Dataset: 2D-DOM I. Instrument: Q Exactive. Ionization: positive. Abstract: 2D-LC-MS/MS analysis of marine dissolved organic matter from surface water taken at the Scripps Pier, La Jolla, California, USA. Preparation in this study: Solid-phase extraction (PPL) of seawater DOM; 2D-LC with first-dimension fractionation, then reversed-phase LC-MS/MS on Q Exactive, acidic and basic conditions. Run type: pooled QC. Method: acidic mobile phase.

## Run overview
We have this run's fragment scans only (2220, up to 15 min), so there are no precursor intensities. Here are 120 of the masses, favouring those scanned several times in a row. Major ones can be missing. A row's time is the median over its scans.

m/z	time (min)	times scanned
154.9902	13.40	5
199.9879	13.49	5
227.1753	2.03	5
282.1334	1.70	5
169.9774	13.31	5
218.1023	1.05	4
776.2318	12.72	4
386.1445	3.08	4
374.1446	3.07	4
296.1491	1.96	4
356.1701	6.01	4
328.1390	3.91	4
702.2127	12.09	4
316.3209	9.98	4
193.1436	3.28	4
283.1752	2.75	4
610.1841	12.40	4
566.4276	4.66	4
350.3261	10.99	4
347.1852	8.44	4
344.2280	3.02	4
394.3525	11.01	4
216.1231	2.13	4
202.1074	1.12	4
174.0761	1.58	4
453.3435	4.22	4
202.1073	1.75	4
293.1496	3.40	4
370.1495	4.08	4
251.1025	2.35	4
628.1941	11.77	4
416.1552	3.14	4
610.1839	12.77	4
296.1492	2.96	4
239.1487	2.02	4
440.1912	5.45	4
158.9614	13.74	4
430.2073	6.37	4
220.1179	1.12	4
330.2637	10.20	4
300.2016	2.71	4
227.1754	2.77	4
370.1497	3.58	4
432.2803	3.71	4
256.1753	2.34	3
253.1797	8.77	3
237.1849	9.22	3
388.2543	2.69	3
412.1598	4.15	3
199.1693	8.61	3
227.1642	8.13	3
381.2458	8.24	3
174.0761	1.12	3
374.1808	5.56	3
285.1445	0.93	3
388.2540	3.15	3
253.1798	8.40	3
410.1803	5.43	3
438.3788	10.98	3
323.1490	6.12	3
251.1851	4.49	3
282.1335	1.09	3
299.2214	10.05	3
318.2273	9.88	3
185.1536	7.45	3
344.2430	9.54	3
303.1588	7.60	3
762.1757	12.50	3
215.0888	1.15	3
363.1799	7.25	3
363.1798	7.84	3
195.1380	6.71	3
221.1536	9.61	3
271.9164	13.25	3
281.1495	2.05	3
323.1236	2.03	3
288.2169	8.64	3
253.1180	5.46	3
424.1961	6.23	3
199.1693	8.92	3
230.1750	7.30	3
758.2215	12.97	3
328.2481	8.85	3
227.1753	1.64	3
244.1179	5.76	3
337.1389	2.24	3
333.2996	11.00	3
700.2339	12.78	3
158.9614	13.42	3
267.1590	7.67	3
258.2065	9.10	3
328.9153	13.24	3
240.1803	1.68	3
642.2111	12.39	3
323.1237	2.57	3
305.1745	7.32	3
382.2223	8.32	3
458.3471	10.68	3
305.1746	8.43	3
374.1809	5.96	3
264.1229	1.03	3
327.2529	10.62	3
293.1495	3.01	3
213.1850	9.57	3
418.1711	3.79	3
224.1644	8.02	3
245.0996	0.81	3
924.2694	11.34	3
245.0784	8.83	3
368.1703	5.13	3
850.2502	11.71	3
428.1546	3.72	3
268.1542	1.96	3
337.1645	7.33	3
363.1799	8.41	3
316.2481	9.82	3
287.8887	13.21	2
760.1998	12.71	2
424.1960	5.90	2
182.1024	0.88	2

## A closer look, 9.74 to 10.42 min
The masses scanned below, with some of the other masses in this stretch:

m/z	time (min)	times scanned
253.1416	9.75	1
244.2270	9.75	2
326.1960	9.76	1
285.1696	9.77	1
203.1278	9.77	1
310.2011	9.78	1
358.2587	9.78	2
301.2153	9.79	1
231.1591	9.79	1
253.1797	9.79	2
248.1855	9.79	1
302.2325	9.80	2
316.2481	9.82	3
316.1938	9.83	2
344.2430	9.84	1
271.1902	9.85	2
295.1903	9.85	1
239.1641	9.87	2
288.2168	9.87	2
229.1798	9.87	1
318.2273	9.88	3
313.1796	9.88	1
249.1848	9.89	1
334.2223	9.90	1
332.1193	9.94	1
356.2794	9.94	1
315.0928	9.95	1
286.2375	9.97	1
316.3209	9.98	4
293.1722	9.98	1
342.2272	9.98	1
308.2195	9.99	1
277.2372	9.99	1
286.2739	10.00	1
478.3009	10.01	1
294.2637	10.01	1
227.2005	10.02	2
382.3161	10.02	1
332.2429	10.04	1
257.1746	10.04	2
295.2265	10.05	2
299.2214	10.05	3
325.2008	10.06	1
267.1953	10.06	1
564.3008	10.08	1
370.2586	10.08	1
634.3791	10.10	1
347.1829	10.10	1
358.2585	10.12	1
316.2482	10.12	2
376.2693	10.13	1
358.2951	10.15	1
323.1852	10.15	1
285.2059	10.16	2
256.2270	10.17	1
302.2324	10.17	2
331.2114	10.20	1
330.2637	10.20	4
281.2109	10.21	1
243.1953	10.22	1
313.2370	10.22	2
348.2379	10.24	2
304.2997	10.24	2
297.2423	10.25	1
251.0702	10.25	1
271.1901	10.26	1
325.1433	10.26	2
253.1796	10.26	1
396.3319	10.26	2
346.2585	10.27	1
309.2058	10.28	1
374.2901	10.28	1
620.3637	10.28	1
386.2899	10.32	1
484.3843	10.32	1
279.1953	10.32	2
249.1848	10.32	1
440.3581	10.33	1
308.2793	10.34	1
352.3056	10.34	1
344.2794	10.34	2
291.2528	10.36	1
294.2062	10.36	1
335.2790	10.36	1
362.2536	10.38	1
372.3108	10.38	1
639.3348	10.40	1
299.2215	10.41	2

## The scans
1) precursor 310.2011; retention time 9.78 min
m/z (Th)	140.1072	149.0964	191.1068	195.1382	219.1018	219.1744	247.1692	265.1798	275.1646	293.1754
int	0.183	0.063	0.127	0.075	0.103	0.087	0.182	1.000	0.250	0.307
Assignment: Fragments: 293.1754 C17H25O4+, 265.1798 C16H25O3+. Ion formula C17H28NO4+; adduct and structure open.

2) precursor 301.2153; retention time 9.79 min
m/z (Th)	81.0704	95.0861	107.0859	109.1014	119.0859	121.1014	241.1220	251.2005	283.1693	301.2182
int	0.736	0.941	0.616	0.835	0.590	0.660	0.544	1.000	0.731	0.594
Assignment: Assigned ions: 251.2005 C16H27O2+, 109.1014 C8H13+, 95.0861 C7H11+. Tentative composition C20H29O2+.

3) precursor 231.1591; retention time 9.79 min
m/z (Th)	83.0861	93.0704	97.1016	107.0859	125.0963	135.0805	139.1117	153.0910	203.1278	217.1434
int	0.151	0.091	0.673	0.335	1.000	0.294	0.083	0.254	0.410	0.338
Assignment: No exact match. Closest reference: Azelaic acid, O=C(O)CCCCCCCC(=O)O ([M+H]+ 189.1121), shifted by +42.0470 (+C3H6). So [M+H]+ of C12H22O4. The link is tentative.

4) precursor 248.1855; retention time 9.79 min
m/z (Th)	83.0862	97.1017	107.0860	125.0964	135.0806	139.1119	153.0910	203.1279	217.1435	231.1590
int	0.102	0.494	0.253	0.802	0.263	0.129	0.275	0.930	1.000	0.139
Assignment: Appears at about the same time as scan 3, and together they fit one molecule, C12H22O4, as [M+H]+ there and [M+NH4]+ here. Neutral losses: NH3 to 231.1590, CH5N to 217.1435, C2H7N to 203.1279. [M+NH4]+ of C12H22O4; a weak lead is 9-O-ethyl 1-O-methyl nonanedioate, CCOC(=O)CCCCCCCC(=O)OC or something close to it. Likely class: Fatty Acyls.
Ranked candidates for C12H22O4 [M+NH4]+:
  9-O-ethyl 1-O-methyl nonanedioate, CCOC(=O)CCCCCCCC(=O)OC (0.22)
  10-ethoxy-10-oxodecanoic acid, CCOC(=O)CCCCCCCCC(=O)O (0.05)
  none of these (0.73)

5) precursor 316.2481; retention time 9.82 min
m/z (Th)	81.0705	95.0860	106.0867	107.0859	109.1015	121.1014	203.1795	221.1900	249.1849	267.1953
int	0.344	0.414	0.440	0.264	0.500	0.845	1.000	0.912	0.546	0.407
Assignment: Ion formula C17H34NO4+; adduct and structure open.

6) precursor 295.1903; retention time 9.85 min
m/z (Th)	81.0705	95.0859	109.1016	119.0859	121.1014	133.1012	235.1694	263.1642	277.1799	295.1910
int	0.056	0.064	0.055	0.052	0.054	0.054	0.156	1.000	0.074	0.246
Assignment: Ion formula C17H27O4+; adduct and structure open.

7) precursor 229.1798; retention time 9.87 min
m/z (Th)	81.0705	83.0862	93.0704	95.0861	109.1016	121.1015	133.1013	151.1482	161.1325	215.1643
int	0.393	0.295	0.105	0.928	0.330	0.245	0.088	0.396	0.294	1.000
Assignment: Peaks explained: 215.1643 C12H23O3+, 151.1482 C11H19+, 95.0861 C7H11+, 81.0705 C6H9+. Ion C13H25O3+, likely [M+H]+ of C13H24O3; structure open. Likely class: Fatty Acyls.

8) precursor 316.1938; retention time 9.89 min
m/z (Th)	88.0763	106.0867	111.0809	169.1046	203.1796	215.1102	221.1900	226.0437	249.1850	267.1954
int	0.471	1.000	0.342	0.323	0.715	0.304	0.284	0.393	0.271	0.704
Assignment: C16H30NO3S+ fits the precursor's mass; [M+H]+ of C16H29NO3S. Structure not assigned.

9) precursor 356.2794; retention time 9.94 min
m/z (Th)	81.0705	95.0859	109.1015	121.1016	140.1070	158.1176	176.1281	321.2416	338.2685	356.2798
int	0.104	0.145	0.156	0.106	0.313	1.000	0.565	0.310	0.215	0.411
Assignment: Ion formula C20H38NO4+; adduct and structure open.

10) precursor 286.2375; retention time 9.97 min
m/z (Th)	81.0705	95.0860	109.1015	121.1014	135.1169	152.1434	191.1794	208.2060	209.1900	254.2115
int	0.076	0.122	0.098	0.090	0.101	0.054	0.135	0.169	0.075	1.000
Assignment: Assigned product ions: 254.2115 C15H28NO2+, 208.2060 C14H26N+, 191.1794 C14H23+, 95.0860 C7H11+. Ion formula C16H32NO3+; adduct and structure open.

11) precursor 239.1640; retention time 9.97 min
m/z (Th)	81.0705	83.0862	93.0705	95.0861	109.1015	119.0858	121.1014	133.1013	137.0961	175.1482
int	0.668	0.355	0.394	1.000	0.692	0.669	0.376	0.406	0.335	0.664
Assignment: Level 3: related to the [M+H-H2O]+ ion of Brassylic acid, O=C(O)CCCCCCCCCCCC(=O)O, with +C (+12.0000 Da). Ion formula C14H23O3+. The link is tentative.

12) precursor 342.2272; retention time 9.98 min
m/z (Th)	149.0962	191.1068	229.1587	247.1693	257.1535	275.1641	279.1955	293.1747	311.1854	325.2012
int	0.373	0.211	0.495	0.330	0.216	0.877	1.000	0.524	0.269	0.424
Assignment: Ion formula C18H32NO5+; adduct and structure open.

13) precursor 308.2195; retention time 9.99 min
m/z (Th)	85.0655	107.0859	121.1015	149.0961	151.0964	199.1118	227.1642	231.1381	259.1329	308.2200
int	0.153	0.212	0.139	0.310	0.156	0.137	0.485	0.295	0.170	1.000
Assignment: Ion C16H31NNaO3+, likely [M+Na]+ of C16H31NO3; structure open. This ion alone may not settle the call.

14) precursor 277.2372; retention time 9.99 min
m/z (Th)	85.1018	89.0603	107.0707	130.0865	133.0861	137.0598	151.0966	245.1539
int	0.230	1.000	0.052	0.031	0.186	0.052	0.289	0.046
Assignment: Likely 2-[2-(2-nonoxyethoxy)ethoxy]ethanol, CCCCCCCCCOCCOCCOCCO (C15H32O4, [M+H]+).
Ranked candidates for C15H32O4 [M+H]+:
  2-[2-(2-nonoxyethoxy)ethoxy]ethanol, CCCCCCCCCOCCOCCOCCO (0.73)
  2-[2-[2-(2-methyloctoxy)ethoxy]ethoxy]ethanol, CCCCCCC(C)COCCOCCOCCO (0.03)
  none of these (0.24)

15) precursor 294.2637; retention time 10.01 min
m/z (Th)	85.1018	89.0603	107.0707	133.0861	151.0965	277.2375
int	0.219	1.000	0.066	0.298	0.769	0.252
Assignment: Appears at about the same time as scan 14, and together they fit one molecule, C15H32O4, as [M+H]+ there and [M+NH4]+ here. The ion is then C15H36NO4+.
Ranked candidates for C15H32O4 [M+NH4]+:
  2-[2-(2-nonoxyethoxy)ethoxy]ethanol, CCCCCCCCCOCCOCCOCCO (0.45)
  2-[2-[2-(7-methyloctoxy)ethoxy]ethoxy]ethanol, CC(C)CCCCCCOCCOCCOCCO (0.04)
  none of these (0.51)

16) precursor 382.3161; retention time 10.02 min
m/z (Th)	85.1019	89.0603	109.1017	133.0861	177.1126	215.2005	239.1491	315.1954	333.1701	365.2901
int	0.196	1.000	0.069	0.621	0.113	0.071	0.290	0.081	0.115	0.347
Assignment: Fragment formulas: 365.2901 C19H41O6+, 239.1491 C10H23O6+, 177.1126 C8H17O4+, 133.0861 C6H13O3+, 89.0603 C4H9O2+, 85.1019 C6H13+. Ion C19H44NO6+, likely [M+NH4]+ of C19H40O6; structure open. Likely class: Organooxygen compounds.

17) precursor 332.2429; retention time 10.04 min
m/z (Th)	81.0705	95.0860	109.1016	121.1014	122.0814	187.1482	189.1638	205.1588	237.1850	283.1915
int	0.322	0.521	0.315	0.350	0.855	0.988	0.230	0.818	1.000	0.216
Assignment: Ion formula C17H34NO5+; adduct and structure open.

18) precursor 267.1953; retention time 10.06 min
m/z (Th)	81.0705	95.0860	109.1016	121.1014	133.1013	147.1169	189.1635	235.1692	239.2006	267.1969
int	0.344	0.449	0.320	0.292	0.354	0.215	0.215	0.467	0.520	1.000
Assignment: Ion formula C16H27O3+; adduct and structure open.

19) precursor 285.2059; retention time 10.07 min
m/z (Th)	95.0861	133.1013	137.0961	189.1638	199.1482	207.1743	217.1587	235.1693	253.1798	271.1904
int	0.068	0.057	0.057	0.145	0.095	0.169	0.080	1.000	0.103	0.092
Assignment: Assigned ions: 271.1904 C15H27O4+, 253.1798 C15H25O3+, 235.1693 C15H23O2+, 207.1743 C14H23O+, 199.1482 C15H19+, 189.1638 C14H21+. Ion C16H29O4+, likely [M+H]+ of C16H28O4; structure open.

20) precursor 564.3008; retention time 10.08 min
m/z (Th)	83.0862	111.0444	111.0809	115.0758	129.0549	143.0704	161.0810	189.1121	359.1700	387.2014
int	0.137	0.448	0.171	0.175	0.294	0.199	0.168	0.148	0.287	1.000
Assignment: Ion C26H46NO12+, likely [M+NH4]+ of C26H42O12; structure open. Likely class: Glycerolipids.

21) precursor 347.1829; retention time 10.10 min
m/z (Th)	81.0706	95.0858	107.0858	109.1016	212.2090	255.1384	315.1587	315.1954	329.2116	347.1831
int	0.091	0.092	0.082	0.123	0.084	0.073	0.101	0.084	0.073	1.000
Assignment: Ion formula C18H28NaO5+; adduct and structure open. This ion alone may not settle the call.

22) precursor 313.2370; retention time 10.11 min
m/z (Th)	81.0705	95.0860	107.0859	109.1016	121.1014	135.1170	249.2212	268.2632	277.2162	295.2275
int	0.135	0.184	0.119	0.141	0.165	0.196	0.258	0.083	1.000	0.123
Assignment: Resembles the [M+H-H2O]+ spectrum of FA 18:2;O3 (m/z 311.2217); the precursor differs by +H2. That gives C18H33O4+. The scaffold is a hypothesis.

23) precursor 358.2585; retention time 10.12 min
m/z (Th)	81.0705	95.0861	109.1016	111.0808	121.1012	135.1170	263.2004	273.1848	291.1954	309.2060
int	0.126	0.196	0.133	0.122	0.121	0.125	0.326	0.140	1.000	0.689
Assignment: Ion C19H36NO5+, likely [M+NH4]+ of C19H32O5; structure open.

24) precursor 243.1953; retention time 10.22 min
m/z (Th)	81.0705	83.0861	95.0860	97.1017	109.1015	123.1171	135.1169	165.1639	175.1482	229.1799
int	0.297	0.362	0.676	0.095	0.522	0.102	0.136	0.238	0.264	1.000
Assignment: Fragment formulas: 229.1799 C13H25O3+, 109.1015 C8H13+, 95.0860 C7H11+. Ion C14H27O3+, likely [M+H]+ of C14H26O3; structure open.
Ranked candidates for C14H26O3 [M+H]+:
  methyl 11-oxotridecanoate, CCC(=O)CCCCCCCCCC(=O)OC (0.14)
  none of these (0.86)

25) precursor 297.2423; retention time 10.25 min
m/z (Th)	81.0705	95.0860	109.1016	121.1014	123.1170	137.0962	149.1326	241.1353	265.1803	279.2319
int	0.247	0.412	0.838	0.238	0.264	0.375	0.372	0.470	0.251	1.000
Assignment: Fragment formulas: 279.2319 C18H31O2+, 109.1016 C8H13+. Ion formula C18H33O3+; adduct and structure open.

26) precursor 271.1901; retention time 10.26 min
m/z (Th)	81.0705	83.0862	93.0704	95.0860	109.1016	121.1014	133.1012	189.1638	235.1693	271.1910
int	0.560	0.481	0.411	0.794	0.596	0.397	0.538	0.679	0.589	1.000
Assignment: Ion formula C15H27O4+; adduct and structure open. Likely class: Fatty Acyls.

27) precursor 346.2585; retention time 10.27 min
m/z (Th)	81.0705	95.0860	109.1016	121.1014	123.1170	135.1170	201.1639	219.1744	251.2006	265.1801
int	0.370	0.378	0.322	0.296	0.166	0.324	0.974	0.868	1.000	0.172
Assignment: Fragment formulas: 251.2006 C16H27O2+, 219.1744 C15H23O+, 201.1639 C15H21+. Ion formula C18H36NO5+; adduct and structure open.

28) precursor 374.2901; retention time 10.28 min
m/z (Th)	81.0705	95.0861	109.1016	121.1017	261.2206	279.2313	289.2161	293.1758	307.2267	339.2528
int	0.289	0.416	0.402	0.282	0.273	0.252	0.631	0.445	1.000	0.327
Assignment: Ion C20H40NO5+, likely [M+NH4]+ of C20H36O5; structure open.

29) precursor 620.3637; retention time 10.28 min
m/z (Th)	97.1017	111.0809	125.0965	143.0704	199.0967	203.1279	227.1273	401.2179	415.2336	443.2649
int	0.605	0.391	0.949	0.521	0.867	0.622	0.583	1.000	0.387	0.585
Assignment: Ion C30H54NO12+, likely [M+NH4]+ of C30H50O12; structure open.

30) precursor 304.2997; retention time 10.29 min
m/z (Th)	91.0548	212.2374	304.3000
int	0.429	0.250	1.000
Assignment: Ion formula C21H38N+; adduct and structure open. Likely class: Benzene and substituted derivatives.

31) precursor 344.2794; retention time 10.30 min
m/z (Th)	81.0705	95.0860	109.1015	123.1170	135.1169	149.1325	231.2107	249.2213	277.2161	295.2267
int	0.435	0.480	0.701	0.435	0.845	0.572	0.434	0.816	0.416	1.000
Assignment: Ion C19H38NO4+, likely [M+NH4]+ of C19H34O4; structure open.

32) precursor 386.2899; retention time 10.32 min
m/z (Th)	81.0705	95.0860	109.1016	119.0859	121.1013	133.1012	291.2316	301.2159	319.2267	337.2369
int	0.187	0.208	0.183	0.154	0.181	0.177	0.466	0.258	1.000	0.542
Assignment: Peaks explained: 319.2267 C20H31O3+, 95.0860 C7H11+. Ion C21H40NO5+, likely [M+NH4]+ of C21H36O5; structure open.

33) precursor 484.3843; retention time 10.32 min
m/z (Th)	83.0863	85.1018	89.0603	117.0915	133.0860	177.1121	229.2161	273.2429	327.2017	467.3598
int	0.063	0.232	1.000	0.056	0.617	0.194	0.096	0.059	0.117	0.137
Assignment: Ion C24H54NO8+, likely [M+NH4]+ of C24H50O8; structure open. Likely class: Organooxygen compounds.
Ranked candidates for C24H50O8 [M+NH4]+:
  CCCCCCCCCCOCCOCCOCCOCCOCCOCCOCCO (0.50)
  none of these (0.50)

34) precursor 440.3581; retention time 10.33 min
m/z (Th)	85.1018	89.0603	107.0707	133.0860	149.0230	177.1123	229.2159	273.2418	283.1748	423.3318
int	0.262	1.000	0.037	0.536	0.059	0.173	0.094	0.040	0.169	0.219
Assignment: Ion C22H50NO7+, likely [M+NH4]+ of C22H46O7; structure open. Likely class: Organooxygen compounds.
Ranked candidates for C22H46O7 [M+NH4]+:
  CCCCCCCCCCOCCOCCOCCOCCOCCOCCO (0.45)
  CC(C)CCCCCCCOCCOCCOCCOCCOCCOCCO (0.06)
  none of these (0.49)

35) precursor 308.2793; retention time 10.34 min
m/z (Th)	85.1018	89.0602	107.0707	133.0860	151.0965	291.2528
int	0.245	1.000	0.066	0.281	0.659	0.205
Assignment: Neutral losses: NH3 to 291.2528. Assigned ions: 291.2528 C16H35O4+, 151.0965 C6H15O4+, 107.0707 C4H11O3+, 85.1018 C6H13+. [M+NH4]+ of C16H34O4; a weak lead is 2-[2-(2-decoxyethoxy)ethoxy]ethanol, CCCCCCCCCCOCCOCCOCCO or something close to it. Likely class: Organooxygen compounds.

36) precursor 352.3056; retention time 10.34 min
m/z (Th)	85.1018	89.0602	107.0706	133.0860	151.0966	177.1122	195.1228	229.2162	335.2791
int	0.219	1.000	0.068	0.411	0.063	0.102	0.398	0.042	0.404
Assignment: Ion C18H42NO5+, likely [M+NH4]+ of C18H38O5; structure open. Likely class: Organooxygen compounds.
Ranked candidates for C18H38O5 [M+NH4]+:
  2-[2-[2-(2-decoxyethoxy)ethoxy]ethoxy]ethanol, CCCCCCCCCCOCCOCCOCCOCCO (0.37)
  2-[2-[2-[2-(8-methylnonoxy)ethoxy]ethoxy]ethoxy]ethanol, CC(C)CCCCCCCOCCOCCOCCOCCO (0.05)
  none of these (0.58)

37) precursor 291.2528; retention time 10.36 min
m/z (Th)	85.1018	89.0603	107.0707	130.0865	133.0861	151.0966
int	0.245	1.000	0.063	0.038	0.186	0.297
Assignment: Comes out with scan 35, and the two masses fit one molecule, C16H34O4, as [M+NH4]+ there and [M+H]+ here. That would make the ion C16H35O4+.

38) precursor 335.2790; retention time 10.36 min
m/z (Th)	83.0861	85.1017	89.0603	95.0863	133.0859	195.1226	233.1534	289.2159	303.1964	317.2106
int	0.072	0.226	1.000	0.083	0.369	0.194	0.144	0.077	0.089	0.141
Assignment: Comes out with scan 36, and together they fit one molecule, C18H38O5, as [M+NH4]+ there and [M+H]+ here. That would make the ion C18H39O5+.

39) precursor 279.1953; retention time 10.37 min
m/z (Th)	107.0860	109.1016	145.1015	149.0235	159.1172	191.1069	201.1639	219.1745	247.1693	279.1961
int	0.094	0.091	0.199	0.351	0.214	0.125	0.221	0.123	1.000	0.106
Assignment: Ion formula C17H27O3+; adduct and structure open.

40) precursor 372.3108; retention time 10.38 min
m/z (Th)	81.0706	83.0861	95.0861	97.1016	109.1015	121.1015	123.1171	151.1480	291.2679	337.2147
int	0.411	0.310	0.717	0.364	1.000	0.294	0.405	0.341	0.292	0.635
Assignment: Ion C21H42NO4+, likely [M+NH4]+ of C21H38O4; structure open.

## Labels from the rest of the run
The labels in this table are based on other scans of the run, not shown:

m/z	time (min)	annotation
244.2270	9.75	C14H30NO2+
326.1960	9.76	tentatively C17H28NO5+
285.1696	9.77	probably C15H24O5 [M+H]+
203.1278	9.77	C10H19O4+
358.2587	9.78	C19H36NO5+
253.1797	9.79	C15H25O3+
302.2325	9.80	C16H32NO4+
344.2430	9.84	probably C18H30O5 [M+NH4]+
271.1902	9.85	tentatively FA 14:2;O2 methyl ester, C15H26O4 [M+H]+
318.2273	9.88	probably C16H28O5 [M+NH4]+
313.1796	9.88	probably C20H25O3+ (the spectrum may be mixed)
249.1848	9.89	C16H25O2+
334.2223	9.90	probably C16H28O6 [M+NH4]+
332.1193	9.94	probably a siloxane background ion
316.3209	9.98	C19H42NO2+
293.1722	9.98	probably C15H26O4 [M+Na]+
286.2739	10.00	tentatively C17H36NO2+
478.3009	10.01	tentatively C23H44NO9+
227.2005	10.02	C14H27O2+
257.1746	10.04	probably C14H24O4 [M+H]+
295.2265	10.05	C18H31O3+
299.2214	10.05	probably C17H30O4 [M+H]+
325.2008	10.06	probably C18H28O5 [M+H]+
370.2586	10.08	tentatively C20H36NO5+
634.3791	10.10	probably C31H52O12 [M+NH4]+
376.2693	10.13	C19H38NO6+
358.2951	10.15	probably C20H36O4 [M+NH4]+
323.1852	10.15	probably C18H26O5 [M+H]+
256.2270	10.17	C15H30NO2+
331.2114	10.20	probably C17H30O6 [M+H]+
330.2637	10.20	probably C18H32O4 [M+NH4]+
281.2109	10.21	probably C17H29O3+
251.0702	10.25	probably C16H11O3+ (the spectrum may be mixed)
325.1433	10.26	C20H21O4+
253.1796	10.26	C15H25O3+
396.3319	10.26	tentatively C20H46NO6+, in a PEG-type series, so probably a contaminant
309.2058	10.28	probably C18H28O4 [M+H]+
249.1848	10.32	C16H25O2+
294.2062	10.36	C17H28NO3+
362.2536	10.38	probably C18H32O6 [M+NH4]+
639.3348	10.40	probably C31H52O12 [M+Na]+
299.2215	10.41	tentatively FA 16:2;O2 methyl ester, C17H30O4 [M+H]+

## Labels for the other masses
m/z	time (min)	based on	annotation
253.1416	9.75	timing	probably [M+Na]+ of the molecule that gives 248.1855 (tentatively 9-O-ethyl 1-O-methyl nonanedioate or an isomer)
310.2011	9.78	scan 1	C17H28NO4+
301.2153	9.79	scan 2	tentatively C20H29O2+
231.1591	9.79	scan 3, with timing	probably [M+H]+ of the molecule that gives 248.1855 (tentatively 9-O-ethyl 1-O-methyl nonanedioate or an isomer)
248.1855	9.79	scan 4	tentatively 9-O-ethyl 1-O-methyl nonanedioate or an isomer, C12H22O4 [M+NH4]+
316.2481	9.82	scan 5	C17H34NO4+, in a PEG-type series, so probably a contaminant
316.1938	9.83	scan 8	probably C16H29NO3S [M+H]+
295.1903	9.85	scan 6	C17H27O4+
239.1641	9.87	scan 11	C14H23O3+
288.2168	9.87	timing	probably [M+NH4]+ of the molecule that gives 271.1902 (tentatively FA 14:2;O2 methyl ester)
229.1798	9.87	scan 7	probably C13H24O3 [M+H]+
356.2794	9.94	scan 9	C20H38NO4+, in a PEG-type series, so probably a contaminant
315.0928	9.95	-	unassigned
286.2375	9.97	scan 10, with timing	probably [M+H]+ of the molecule that gives 308.2195 (C16H31NO3)
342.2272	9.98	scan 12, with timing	probably [M+NH4]+ of the molecule that gives 325.2008 (C18H28O5)
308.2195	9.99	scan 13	probably C16H31NO3 [M+Na]+
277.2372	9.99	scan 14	likely 2-[2-(2-nonoxyethoxy)ethoxy]ethanol, C15H32O4 [M+H]+, usually a lab contaminant
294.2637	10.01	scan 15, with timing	probably [M+NH4]+ of the molecule that gives 277.2372 (likely 2-[2-(2-nonoxyethoxy)ethoxy]ethanol), usually a lab contaminant
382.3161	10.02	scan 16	probably C19H40O6 [M+NH4]+
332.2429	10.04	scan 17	C17H34NO5+
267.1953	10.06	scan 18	C16H27O3+
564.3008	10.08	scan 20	probably C26H42O12 [M+NH4]+
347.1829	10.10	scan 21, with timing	probably [M+Na]+ of the molecule that gives 325.2008 (C18H28O5)
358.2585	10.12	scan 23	probably C19H32O5 [M+NH4]+
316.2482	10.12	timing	probably [M+NH4]+ of the molecule that gives 299.2214 (C17H30O4)
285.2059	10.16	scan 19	probably C16H28O4 [M+H]+
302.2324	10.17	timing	probably [M+NH4]+ of the molecule that gives 285.2059 (C16H28O4)
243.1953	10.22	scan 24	probably C14H26O3 [M+H]+
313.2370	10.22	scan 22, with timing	probably [M+H]+ of the molecule that gives 330.2637 (C18H32O4)
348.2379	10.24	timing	probably [M+NH4]+ of the molecule that gives 331.2114 (C17H30O6)
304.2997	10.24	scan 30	C21H38N+
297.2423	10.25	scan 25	C18H33O3+
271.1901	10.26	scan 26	C15H27O4+
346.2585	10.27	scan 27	C18H36NO5+
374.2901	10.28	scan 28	probably C20H36O5 [M+NH4]+
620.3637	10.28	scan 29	probably C30H50O12 [M+NH4]+
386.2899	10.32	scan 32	probably C21H36O5 [M+NH4]+
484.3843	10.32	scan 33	probably C24H50O8 [M+NH4]+, in a PEG-type series, so probably a contaminant
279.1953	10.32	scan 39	C17H27O3+
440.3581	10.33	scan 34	probably C22H46O7 [M+NH4]+, in a PEG-type series, so probably a contaminant
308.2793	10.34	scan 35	tentatively 2-[2-(2-decoxyethoxy)ethoxy]ethanol or an isomer, C16H34O4 [M+NH4]+, usually a lab contaminant
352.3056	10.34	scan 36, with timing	probably [M+NH4]+ of the molecule that gives 335.2790 (C18H38O5)
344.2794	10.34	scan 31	probably C19H34O4 [M+NH4]+
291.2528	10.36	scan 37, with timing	probably [M+H]+ of the molecule that gives 308.2793 (tentatively 2-[2-(2-decoxyethoxy)ethoxy]ethanol or an isomer), usually a lab contaminant
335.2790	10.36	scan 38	probably C18H38O5 [M+H]+
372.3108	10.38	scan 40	probably C21H38O4 [M+NH4]+

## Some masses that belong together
- At 9.79 min, 3 masses probably come from one molecule, tentatively 9-O-ethyl 1-O-methyl nonanedioate or an isomer (C12H22O4): 248.1855 [M+NH4]+, 231.1591 [M+H]+ and 253.1416 [M+Na]+.
- At 9.85 min, 2 masses probably come from one molecule, tentatively FA 14:2;O2 methyl ester (C15H26O4): 271.1902 [M+H]+ and 288.2168 [M+NH4]+.
- At 9.99 min, 2 masses probably come from one molecule, C16H31NO3: 308.2195 [M+Na]+ and 286.2375 [M+H]+.
- At 9.99 min, 2 masses probably come from one molecule, likely 2-[2-(2-nonoxyethoxy)ethoxy]ethanol (C15H32O4), usually a lab contaminant: 277.2372 [M+H]+ and 294.2637 [M+NH4]+.
- At 10.05 min, 2 masses probably come from one molecule, C17H30O4: 299.2214 [M+H]+ and 316.2482 [M+NH4]+.
- At 10.06 min, 3 masses probably come from one molecule, C18H28O5: 325.2008 [M+H]+, 347.1829 [M+Na]+ and 342.2272 [M+NH4]+.
- At 10.16 min, 2 masses probably come from one molecule, C16H28O4: 285.2059 [M+H]+ and 302.2324 [M+NH4]+.
- At 10.20 min, 2 masses probably come from one molecule, C17H30O6: 331.2114 [M+H]+ and 348.2379 [M+NH4]+.
- At 10.20 min, 2 masses probably come from one molecule, C18H32O4: 330.2637 [M+NH4]+ and 313.2370 [M+H]+.
- At 10.34 min, 2 masses probably come from one molecule, tentatively 2-[2-(2-decoxyethoxy)ethoxy]ethanol or an isomer (C16H34O4), usually a lab contaminant: 308.2793 [M+NH4]+ and 291.2528 [M+H]+.
- At 10.36 min, 2 masses probably come from one molecule, C18H38O5: 335.2790 [M+H]+ and 352.3056 [M+NH4]+.